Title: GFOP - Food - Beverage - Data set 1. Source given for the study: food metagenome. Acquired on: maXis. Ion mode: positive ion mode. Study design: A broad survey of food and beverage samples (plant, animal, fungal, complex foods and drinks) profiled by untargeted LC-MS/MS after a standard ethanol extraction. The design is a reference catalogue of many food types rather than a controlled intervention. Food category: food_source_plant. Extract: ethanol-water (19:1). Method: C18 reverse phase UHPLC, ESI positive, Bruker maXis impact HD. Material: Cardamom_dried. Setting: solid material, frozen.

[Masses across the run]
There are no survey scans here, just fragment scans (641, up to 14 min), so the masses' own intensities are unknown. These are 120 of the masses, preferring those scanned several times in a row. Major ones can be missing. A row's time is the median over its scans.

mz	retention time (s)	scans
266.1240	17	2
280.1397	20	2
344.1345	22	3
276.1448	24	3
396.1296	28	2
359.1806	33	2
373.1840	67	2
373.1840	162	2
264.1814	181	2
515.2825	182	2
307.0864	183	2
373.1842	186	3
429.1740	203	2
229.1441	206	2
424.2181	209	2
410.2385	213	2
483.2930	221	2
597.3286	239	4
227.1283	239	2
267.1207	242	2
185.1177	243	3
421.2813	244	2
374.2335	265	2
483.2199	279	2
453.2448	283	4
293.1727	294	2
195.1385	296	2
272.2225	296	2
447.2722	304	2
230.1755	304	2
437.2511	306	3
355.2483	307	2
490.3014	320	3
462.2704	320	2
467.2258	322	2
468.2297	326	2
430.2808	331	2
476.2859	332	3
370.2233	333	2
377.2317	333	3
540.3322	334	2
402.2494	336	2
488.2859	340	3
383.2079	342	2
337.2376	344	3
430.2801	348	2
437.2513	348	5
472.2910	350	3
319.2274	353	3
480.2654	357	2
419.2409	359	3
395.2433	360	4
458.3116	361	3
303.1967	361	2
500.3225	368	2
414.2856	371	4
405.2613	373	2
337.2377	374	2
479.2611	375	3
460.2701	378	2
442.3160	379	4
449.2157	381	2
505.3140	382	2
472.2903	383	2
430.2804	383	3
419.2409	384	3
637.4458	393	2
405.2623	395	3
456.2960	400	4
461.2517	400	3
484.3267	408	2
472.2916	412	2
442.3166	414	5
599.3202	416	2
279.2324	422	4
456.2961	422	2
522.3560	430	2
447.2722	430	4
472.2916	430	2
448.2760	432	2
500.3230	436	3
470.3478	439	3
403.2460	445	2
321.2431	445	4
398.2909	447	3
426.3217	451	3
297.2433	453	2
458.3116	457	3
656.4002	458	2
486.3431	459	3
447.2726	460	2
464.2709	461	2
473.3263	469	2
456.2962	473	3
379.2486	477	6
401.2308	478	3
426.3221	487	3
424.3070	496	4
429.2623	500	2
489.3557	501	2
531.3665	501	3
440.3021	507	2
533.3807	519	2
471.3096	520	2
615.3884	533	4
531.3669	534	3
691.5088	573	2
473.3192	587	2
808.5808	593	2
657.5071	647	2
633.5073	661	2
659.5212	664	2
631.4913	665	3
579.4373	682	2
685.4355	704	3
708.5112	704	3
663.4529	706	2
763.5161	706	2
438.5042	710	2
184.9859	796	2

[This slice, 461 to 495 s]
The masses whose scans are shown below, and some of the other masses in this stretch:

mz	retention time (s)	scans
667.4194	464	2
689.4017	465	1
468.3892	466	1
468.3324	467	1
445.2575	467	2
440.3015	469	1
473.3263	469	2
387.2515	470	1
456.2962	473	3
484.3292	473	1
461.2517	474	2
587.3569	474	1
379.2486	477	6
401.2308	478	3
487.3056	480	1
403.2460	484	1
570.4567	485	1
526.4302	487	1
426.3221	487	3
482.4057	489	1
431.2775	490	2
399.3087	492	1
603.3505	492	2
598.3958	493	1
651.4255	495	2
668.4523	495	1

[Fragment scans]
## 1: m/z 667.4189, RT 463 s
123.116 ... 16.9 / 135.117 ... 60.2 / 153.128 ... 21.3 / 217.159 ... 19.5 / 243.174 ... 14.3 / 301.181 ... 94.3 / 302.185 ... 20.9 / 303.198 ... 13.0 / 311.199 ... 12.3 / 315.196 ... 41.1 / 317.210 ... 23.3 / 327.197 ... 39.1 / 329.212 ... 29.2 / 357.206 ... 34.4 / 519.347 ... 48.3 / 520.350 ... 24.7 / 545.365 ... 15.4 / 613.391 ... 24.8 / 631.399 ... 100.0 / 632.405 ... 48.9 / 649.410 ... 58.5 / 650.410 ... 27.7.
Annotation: Mass differences fit H2O to 649.410, 2 H2O to 631.399. Formula candidates: C38H60NaO8+, score 0.78. The first would be C38H60O8 as [M+Na]+.

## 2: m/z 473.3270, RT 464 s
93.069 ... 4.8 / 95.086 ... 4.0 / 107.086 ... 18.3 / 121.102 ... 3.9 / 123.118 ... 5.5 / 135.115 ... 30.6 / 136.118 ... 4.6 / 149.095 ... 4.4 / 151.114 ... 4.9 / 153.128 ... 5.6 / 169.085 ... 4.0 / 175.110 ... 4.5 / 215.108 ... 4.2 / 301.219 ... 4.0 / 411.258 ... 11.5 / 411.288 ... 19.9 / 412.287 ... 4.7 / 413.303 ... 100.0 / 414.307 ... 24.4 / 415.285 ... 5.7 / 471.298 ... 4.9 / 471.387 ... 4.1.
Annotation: Fragments with one fitting formula: 107.086 C8H11+.

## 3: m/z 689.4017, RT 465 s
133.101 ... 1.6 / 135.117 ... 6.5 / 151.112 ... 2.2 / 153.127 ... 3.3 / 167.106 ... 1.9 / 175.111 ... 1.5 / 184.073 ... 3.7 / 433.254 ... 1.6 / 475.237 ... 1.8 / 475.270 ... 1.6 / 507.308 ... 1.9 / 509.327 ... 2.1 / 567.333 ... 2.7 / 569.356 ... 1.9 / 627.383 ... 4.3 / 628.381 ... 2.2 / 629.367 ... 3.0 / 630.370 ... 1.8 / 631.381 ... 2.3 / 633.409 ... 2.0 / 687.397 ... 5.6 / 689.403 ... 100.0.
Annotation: Not annotated.

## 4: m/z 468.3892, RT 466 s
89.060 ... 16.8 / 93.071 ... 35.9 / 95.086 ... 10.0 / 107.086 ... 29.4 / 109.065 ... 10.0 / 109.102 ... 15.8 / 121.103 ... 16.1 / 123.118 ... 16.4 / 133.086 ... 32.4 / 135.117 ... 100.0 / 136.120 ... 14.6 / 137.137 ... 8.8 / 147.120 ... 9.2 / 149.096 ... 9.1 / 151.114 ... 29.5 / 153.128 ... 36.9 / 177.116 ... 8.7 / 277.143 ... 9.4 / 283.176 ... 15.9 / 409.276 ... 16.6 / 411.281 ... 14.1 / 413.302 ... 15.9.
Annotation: C24H54NO7+; most likely C24H50O7 as [M+NH4]+. No structure assigned. Confidence 0.88. Likely class: Organooxygen compounds. This scan alone may not settle the call.
Possible structures for C24H50O7 [M+NH4]+ (probability):
  Hexaethylene glycol monododecyl ether, CCCCCCCCCCCCOCCOCCOCCOCCOCCOCCO (29%)
  CCCCCCCCCCC(C)OCCOCCOCCOCCOCCOCCO (in silico) (6%)
  CC(C)CC(C)CC(CC(C)C)OCCOCCOCCOCCOCCOCCO (5%)
  something else (60%)

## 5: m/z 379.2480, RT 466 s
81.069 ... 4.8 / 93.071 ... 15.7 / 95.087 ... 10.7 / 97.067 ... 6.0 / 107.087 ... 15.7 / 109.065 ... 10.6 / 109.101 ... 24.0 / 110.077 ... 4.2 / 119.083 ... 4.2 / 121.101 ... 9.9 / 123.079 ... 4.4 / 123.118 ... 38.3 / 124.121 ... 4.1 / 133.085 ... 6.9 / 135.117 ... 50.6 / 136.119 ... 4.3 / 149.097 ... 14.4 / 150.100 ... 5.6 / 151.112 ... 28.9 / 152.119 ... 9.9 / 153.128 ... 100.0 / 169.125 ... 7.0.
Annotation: Composition C22H35O5+; not identified further. Confidence 0.98.

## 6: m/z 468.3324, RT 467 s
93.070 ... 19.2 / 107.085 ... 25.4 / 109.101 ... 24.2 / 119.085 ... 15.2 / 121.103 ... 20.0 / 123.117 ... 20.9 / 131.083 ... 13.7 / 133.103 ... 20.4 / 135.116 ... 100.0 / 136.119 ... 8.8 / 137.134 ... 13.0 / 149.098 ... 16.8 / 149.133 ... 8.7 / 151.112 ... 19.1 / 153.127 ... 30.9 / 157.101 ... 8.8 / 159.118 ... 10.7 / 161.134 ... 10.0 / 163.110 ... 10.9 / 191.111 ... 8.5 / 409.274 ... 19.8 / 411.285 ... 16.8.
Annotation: Composition C26H46NO6+; not identified further. Confidence 0.98.

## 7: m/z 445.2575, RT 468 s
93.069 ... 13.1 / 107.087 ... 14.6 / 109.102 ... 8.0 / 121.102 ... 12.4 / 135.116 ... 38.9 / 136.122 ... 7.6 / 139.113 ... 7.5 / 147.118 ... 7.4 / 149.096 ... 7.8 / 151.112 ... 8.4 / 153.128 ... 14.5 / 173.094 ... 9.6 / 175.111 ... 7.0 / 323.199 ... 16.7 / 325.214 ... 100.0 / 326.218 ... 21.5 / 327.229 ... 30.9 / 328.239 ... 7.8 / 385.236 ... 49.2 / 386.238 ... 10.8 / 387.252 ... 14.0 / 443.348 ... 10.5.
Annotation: C24H38NaO6+; most likely C24H38O6 as [M+Na]+. No structure assigned. Confidence 0.93. Likely class: Prenol lipids.

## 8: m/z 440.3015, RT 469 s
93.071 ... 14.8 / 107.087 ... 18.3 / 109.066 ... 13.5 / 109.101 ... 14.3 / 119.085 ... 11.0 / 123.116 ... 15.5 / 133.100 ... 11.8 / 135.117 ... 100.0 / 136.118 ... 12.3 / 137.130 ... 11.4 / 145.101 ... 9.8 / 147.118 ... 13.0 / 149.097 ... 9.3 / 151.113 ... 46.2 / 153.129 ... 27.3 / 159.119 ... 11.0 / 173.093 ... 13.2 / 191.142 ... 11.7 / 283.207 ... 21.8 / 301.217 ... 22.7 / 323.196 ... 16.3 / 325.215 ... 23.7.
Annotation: Appears at about the same time as scan 7, and the two masses fit one molecule, C24H38O6, as [M+Na]+ there and [M+NH4]+ here. That would make the ion C24H42NO6+.

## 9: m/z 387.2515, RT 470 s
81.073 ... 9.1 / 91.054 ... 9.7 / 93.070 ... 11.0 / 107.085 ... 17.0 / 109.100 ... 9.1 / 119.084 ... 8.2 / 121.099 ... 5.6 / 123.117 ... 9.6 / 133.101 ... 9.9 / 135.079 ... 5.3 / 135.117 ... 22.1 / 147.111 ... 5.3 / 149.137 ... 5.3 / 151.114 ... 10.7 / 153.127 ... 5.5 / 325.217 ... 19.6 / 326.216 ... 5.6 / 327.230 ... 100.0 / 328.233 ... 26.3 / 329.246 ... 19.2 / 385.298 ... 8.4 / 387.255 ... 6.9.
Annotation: C22H36NaO4+; most likely C22H36O4 as [M+Na]+. No structure assigned. Confidence 0.92. Likely class: Prenol lipids.

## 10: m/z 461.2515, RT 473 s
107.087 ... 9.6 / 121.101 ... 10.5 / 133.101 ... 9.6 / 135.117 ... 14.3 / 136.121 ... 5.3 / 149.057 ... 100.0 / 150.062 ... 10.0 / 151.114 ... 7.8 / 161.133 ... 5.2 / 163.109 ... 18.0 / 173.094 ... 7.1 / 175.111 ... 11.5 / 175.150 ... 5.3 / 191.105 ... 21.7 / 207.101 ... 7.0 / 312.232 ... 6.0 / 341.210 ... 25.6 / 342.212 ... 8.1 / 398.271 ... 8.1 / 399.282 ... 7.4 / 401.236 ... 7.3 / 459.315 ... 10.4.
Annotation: Assigned product ions: 341.210 C20H30NaO3+, 191.105 C10H16NaO2+, 175.111 C12H15O+, 163.109 C9H16NaO+, 149.057 C7H10NaO2+, 107.087 C8H11+. C24H38NaO7+; most likely C24H38O7 as [M+Na]+. No structure assigned. Confidence 0.90.

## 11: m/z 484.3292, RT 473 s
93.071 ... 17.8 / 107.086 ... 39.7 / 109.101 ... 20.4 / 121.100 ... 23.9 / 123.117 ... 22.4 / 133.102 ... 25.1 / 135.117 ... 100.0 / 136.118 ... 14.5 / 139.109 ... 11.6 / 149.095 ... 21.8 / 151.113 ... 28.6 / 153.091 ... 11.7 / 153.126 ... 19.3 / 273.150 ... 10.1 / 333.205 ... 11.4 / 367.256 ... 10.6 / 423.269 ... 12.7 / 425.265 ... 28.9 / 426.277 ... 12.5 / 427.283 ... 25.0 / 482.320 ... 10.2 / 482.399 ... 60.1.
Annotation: Fragments with one fitting formula: 109.101 C8H13+, 107.086 C8H11+, 93.071 C7H9+.

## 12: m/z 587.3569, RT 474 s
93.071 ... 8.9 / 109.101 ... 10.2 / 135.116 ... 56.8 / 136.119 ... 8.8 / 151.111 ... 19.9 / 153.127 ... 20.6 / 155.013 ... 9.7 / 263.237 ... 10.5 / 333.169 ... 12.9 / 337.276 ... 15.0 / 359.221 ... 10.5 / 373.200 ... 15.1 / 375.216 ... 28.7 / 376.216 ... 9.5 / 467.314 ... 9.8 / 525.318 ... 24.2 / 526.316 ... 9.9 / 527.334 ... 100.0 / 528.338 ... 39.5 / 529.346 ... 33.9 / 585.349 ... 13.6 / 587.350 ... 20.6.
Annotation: Composition C32H52NaO8+; not identified further. Confidence 0.95.

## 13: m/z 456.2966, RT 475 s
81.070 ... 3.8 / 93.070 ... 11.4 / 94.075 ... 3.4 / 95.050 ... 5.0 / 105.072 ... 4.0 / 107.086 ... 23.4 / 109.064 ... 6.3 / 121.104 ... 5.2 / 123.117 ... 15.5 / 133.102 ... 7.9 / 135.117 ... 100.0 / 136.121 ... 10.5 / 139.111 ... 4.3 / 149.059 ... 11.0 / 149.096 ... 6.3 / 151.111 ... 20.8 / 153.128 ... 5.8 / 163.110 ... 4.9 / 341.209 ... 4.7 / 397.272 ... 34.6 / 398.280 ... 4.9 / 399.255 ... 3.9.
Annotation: Appears at about the same time as scan 10, and the two masses fit one molecule, C24H38O7, as [M+Na]+ there and [M+NH4]+ here. The ion is then C24H42NO7+.

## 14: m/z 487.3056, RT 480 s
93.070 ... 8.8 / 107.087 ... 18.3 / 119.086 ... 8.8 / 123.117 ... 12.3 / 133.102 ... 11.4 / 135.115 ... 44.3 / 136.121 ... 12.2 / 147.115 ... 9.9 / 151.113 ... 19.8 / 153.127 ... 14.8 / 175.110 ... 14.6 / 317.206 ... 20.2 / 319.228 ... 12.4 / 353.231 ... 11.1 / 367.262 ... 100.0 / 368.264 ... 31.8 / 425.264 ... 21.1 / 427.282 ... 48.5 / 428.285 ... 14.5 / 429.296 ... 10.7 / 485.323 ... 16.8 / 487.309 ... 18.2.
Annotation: Fragments with one fitting formula: 119.086 C9H11+, 93.070 C7H9+.

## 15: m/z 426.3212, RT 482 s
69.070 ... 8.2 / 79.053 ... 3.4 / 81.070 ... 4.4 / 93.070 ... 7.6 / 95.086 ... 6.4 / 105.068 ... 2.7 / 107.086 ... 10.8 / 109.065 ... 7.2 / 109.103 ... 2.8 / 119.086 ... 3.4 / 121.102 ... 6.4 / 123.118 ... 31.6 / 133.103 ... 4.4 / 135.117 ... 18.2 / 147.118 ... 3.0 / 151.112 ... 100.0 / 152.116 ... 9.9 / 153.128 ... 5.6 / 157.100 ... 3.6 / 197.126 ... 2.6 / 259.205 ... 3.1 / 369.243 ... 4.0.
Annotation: Assigned ions: 107.086 C8H11+, 69.070 C5H9+. C24H44NO5+; most likely C24H40O5 as [M+NH4]+. No structure assigned. Confidence 0.96.

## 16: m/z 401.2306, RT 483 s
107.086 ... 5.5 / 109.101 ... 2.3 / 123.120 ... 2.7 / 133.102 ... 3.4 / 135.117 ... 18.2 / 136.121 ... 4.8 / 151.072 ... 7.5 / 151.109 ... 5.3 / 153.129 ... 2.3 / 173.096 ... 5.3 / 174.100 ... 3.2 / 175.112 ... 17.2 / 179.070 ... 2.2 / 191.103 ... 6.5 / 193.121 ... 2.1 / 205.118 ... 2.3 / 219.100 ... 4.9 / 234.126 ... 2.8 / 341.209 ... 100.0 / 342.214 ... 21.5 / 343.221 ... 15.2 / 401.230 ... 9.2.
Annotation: C22H34NaO5+; most likely C22H34O5 as [M+Na]+. No structure assigned. Confidence 0.96.

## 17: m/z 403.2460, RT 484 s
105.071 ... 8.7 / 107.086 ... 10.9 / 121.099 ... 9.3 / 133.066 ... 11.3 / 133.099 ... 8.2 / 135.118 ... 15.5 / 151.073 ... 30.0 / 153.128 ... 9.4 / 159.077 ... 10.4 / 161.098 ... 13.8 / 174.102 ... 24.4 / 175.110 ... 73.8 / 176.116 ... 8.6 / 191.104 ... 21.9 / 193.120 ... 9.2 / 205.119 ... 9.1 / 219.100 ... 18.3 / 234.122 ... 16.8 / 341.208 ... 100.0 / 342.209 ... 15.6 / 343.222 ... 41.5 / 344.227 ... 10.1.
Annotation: C22H36NaO5+; most likely C22H36O5 as [M+Na]+. No structure assigned.

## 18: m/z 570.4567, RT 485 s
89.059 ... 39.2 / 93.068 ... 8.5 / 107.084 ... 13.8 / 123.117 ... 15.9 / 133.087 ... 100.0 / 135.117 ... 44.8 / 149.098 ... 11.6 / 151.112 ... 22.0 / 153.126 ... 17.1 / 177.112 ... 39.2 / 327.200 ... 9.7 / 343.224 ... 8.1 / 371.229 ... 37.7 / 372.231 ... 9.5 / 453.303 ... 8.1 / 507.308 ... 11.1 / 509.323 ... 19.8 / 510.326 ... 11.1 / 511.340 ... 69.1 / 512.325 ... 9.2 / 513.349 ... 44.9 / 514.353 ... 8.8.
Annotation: C29H64NO9+; most likely C29H60O9 as [M+NH4]+. No structure assigned. This scan alone may not settle the call. Confidence 0.83.
Possible structures for C29H60O9 [M+NH4]+ (probability):
  CCCCCCCCCCCC(C)OCCOCCOCCOCCOCCOCCOCCOCCO (21%)
  CCCCCCCCCCCCCOCCOCCOCCOCCOCCOCCOCCOCCO (11%)
  CCCCCCCCCCC(CC)OCCOCCOCCOCCOCCOCCOCCOCCO (in silico) (3%)
  CCCCCCC(CCCCCC)OCCOCCOCCOCCOCCOCCOCCOCCO (in silico) (3%)
  something else (62%)

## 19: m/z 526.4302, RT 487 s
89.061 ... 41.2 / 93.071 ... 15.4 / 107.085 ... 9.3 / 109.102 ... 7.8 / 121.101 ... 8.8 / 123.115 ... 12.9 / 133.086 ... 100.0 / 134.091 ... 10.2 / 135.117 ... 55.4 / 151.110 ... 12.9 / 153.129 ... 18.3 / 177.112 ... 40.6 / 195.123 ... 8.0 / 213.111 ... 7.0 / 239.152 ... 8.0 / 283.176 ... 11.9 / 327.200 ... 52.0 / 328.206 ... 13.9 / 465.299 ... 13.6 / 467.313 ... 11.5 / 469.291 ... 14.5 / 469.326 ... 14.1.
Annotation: C27H60NO8+; most likely C27H56O8 as [M+NH4]+. No structure assigned. This scan alone may not settle the call. Confidence 0.72.
Possible structures for C27H56O8 [M+NH4]+ (probability):
  CCCCCCCCCCCCCOCCOCCOCCOCCOCCOCCOCCO (13%)
  CC(C)CCCCCCCCCCOCCOCCOCCOCCOCCOCCOCCO (11%)
  something else (76%)

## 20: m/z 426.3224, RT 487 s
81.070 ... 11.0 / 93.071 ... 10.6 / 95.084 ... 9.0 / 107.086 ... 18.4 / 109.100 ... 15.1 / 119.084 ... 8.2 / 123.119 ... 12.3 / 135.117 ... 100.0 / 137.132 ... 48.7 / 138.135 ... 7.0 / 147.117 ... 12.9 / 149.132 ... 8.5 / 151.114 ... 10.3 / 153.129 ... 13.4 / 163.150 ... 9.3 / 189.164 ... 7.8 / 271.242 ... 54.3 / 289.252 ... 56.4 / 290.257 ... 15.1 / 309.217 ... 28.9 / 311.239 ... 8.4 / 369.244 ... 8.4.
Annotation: Fragment formulas: 289.252 C20H33O+, 147.117 C11H15+, 137.132 C10H17+, 107.086 C8H11+. C24H44NO5+; most likely C24H40O5 as [M+NH4]+. No structure assigned. Confidence 0.97.

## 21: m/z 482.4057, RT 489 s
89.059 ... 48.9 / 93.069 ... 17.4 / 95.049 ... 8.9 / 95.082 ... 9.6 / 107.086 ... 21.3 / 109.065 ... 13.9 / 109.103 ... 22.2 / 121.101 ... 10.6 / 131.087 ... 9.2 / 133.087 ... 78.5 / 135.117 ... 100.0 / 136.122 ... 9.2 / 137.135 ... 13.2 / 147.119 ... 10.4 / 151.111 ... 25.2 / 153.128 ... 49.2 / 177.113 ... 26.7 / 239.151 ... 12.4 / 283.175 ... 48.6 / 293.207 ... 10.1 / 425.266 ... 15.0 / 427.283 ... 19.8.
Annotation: C25H56NO7+; most likely C25H52O7 as [M+NH4]+. No structure assigned. Confidence 0.84. Likely class: Organooxygen compounds. This scan alone may not settle the call.
Possible structures for C25H52O7 [M+NH4]+ (probability):
  CCCCCCCCCCCCCOCCOCCOCCOCCOCCOCCO (22%)
  CCCCCCCCCCCC(C)OCCOCCOCCOCCOCCOCCO (in silico) (6%)
  something else (72%)

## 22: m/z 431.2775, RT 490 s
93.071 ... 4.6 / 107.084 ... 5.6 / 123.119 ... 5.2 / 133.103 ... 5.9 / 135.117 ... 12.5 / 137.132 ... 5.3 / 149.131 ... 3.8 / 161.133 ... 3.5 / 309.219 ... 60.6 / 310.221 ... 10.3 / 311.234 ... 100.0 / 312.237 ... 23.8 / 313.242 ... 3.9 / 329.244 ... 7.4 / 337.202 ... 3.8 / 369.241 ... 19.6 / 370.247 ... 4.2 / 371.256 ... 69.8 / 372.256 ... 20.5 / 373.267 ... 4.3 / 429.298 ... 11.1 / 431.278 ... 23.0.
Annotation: Appears at about the same time as scan 15, and together they fit one molecule, C24H40O5, as [M+NH4]+ there and [M+Na]+ here. So this ion is probably C24H40NaO5+.

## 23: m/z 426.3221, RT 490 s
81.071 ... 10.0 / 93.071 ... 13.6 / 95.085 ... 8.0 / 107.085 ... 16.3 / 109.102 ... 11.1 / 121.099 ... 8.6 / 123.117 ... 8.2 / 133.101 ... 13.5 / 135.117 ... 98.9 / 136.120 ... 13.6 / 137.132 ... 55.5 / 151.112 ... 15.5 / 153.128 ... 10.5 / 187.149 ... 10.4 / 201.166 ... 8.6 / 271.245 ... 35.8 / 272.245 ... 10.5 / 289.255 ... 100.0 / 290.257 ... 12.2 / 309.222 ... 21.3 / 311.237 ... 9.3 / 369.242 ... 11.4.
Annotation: Fragments: 309.222 C22H29O+, 289.255 C20H33O+, 137.132 C10H17+, 107.085 C8H11+. C24H44NO5+; most likely C24H40O5 as [M+NH4]+. No structure assigned. Confidence 0.97.

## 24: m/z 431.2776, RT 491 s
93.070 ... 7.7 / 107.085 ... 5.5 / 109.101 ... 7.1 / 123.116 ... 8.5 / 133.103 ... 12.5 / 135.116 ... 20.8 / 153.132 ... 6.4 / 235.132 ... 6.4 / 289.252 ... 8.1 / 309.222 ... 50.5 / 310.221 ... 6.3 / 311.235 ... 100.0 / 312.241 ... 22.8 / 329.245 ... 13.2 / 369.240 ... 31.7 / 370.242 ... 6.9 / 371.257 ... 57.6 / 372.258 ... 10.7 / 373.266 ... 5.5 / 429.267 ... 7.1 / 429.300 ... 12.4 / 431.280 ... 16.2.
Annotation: Comes out with scan 15, and together they fit one molecule, C24H40O5, as [M+NH4]+ there and [M+Na]+ here. The ion is then C24H40NaO5+.

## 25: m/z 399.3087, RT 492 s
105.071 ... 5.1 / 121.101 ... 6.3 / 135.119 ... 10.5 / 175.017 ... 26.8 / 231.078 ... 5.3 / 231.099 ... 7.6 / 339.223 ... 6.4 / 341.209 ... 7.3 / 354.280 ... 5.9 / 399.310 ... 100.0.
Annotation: Fragments with one fitting formula: 105.071 C8H9+.

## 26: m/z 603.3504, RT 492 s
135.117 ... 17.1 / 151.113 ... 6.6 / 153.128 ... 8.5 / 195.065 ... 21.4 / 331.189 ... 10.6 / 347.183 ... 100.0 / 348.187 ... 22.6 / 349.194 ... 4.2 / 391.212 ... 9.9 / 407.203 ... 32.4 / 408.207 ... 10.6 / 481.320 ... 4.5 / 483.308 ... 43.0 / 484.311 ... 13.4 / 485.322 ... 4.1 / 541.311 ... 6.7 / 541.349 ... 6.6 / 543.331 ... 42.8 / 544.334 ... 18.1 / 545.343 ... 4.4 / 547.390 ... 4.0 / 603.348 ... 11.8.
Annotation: Mass differences fit C2H4O2 to 543.331. C32H52NaO9+; most likely C32H52O9 as [M+Na]+. No structure assigned. Confidence 0.74.

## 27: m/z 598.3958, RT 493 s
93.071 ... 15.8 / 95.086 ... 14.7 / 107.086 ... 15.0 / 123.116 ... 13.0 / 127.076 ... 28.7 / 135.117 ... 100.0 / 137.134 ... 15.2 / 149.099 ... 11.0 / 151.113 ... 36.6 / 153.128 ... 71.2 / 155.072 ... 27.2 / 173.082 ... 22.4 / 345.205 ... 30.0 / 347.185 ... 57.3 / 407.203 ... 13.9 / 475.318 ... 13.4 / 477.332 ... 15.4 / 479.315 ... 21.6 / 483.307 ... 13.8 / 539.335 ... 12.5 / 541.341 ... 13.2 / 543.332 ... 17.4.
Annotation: Elutes with scan 26, and the two masses fit one molecule, C32H52O9, as [M+Na]+ there and [M+NH4]+ here. The ion is then C32H56NO9+.

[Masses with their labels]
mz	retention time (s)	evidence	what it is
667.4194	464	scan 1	unknown
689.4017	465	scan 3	unknown
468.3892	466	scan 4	probably C24H50O7 [M+NH4]+
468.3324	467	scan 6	C26H46NO6+
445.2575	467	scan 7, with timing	probably [M+Na]+ of the molecule that gives 440.3015 (C24H38O6)
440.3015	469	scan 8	probably C24H38O6 [M+NH4]+
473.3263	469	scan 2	unknown
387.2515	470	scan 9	probably C22H36O4 [M+Na]+
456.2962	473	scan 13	probably C24H38O7 [M+NH4]+
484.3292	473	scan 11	unknown
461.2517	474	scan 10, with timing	probably [M+Na]+ of the molecule that gives 456.2962 (C24H38O7)
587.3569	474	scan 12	C32H52NaO8+
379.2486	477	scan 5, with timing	probably [M+H]+ of the molecule that gives 401.2308 (C22H34O5)
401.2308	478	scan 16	probably C22H34O5 [M+Na]+
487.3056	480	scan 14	unknown
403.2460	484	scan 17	probably C22H36O5 [M+Na]+
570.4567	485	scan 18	probably C29H60O9 [M+NH4]+
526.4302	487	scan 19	probably C27H56O8 [M+NH4]+
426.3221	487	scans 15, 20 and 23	probably C24H40O5 [M+NH4]+
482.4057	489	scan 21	probably C25H52O7 [M+NH4]+
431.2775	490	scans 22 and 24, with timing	probably [M+Na]+ of the molecule that gives 426.3221 (C24H40O5)
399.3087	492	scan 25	unknown
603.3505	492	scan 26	probably C32H52O9 [M+Na]+
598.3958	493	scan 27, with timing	probably [M+NH4]+ of the molecule that gives 603.3505 (C32H52O9)
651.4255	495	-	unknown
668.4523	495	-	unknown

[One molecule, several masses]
- At 469 s, 2 masses probably come from one molecule, C24H38O6: 440.3015 [M+NH4]+ and 445.2575 [M+Na]+.
- At 473 s, 2 masses probably come from one molecule, C24H38O7: 456.2962 [M+NH4]+ and 461.2517 [M+Na]+.
- At 478 s, 2 masses probably come from one molecule, C22H34O5: 401.2308 [M+Na]+ and 379.2486 [M+H]+.
- At 487 s, 2 masses probably come from one molecule, C24H40O5: 426.3221 [M+NH4]+ and 431.2775 [M+Na]+.
- At 492 s, 2 masses probably come from one molecule, C32H52O9: 603.3505 [M+Na]+ and 598.3958 [M+NH4]+.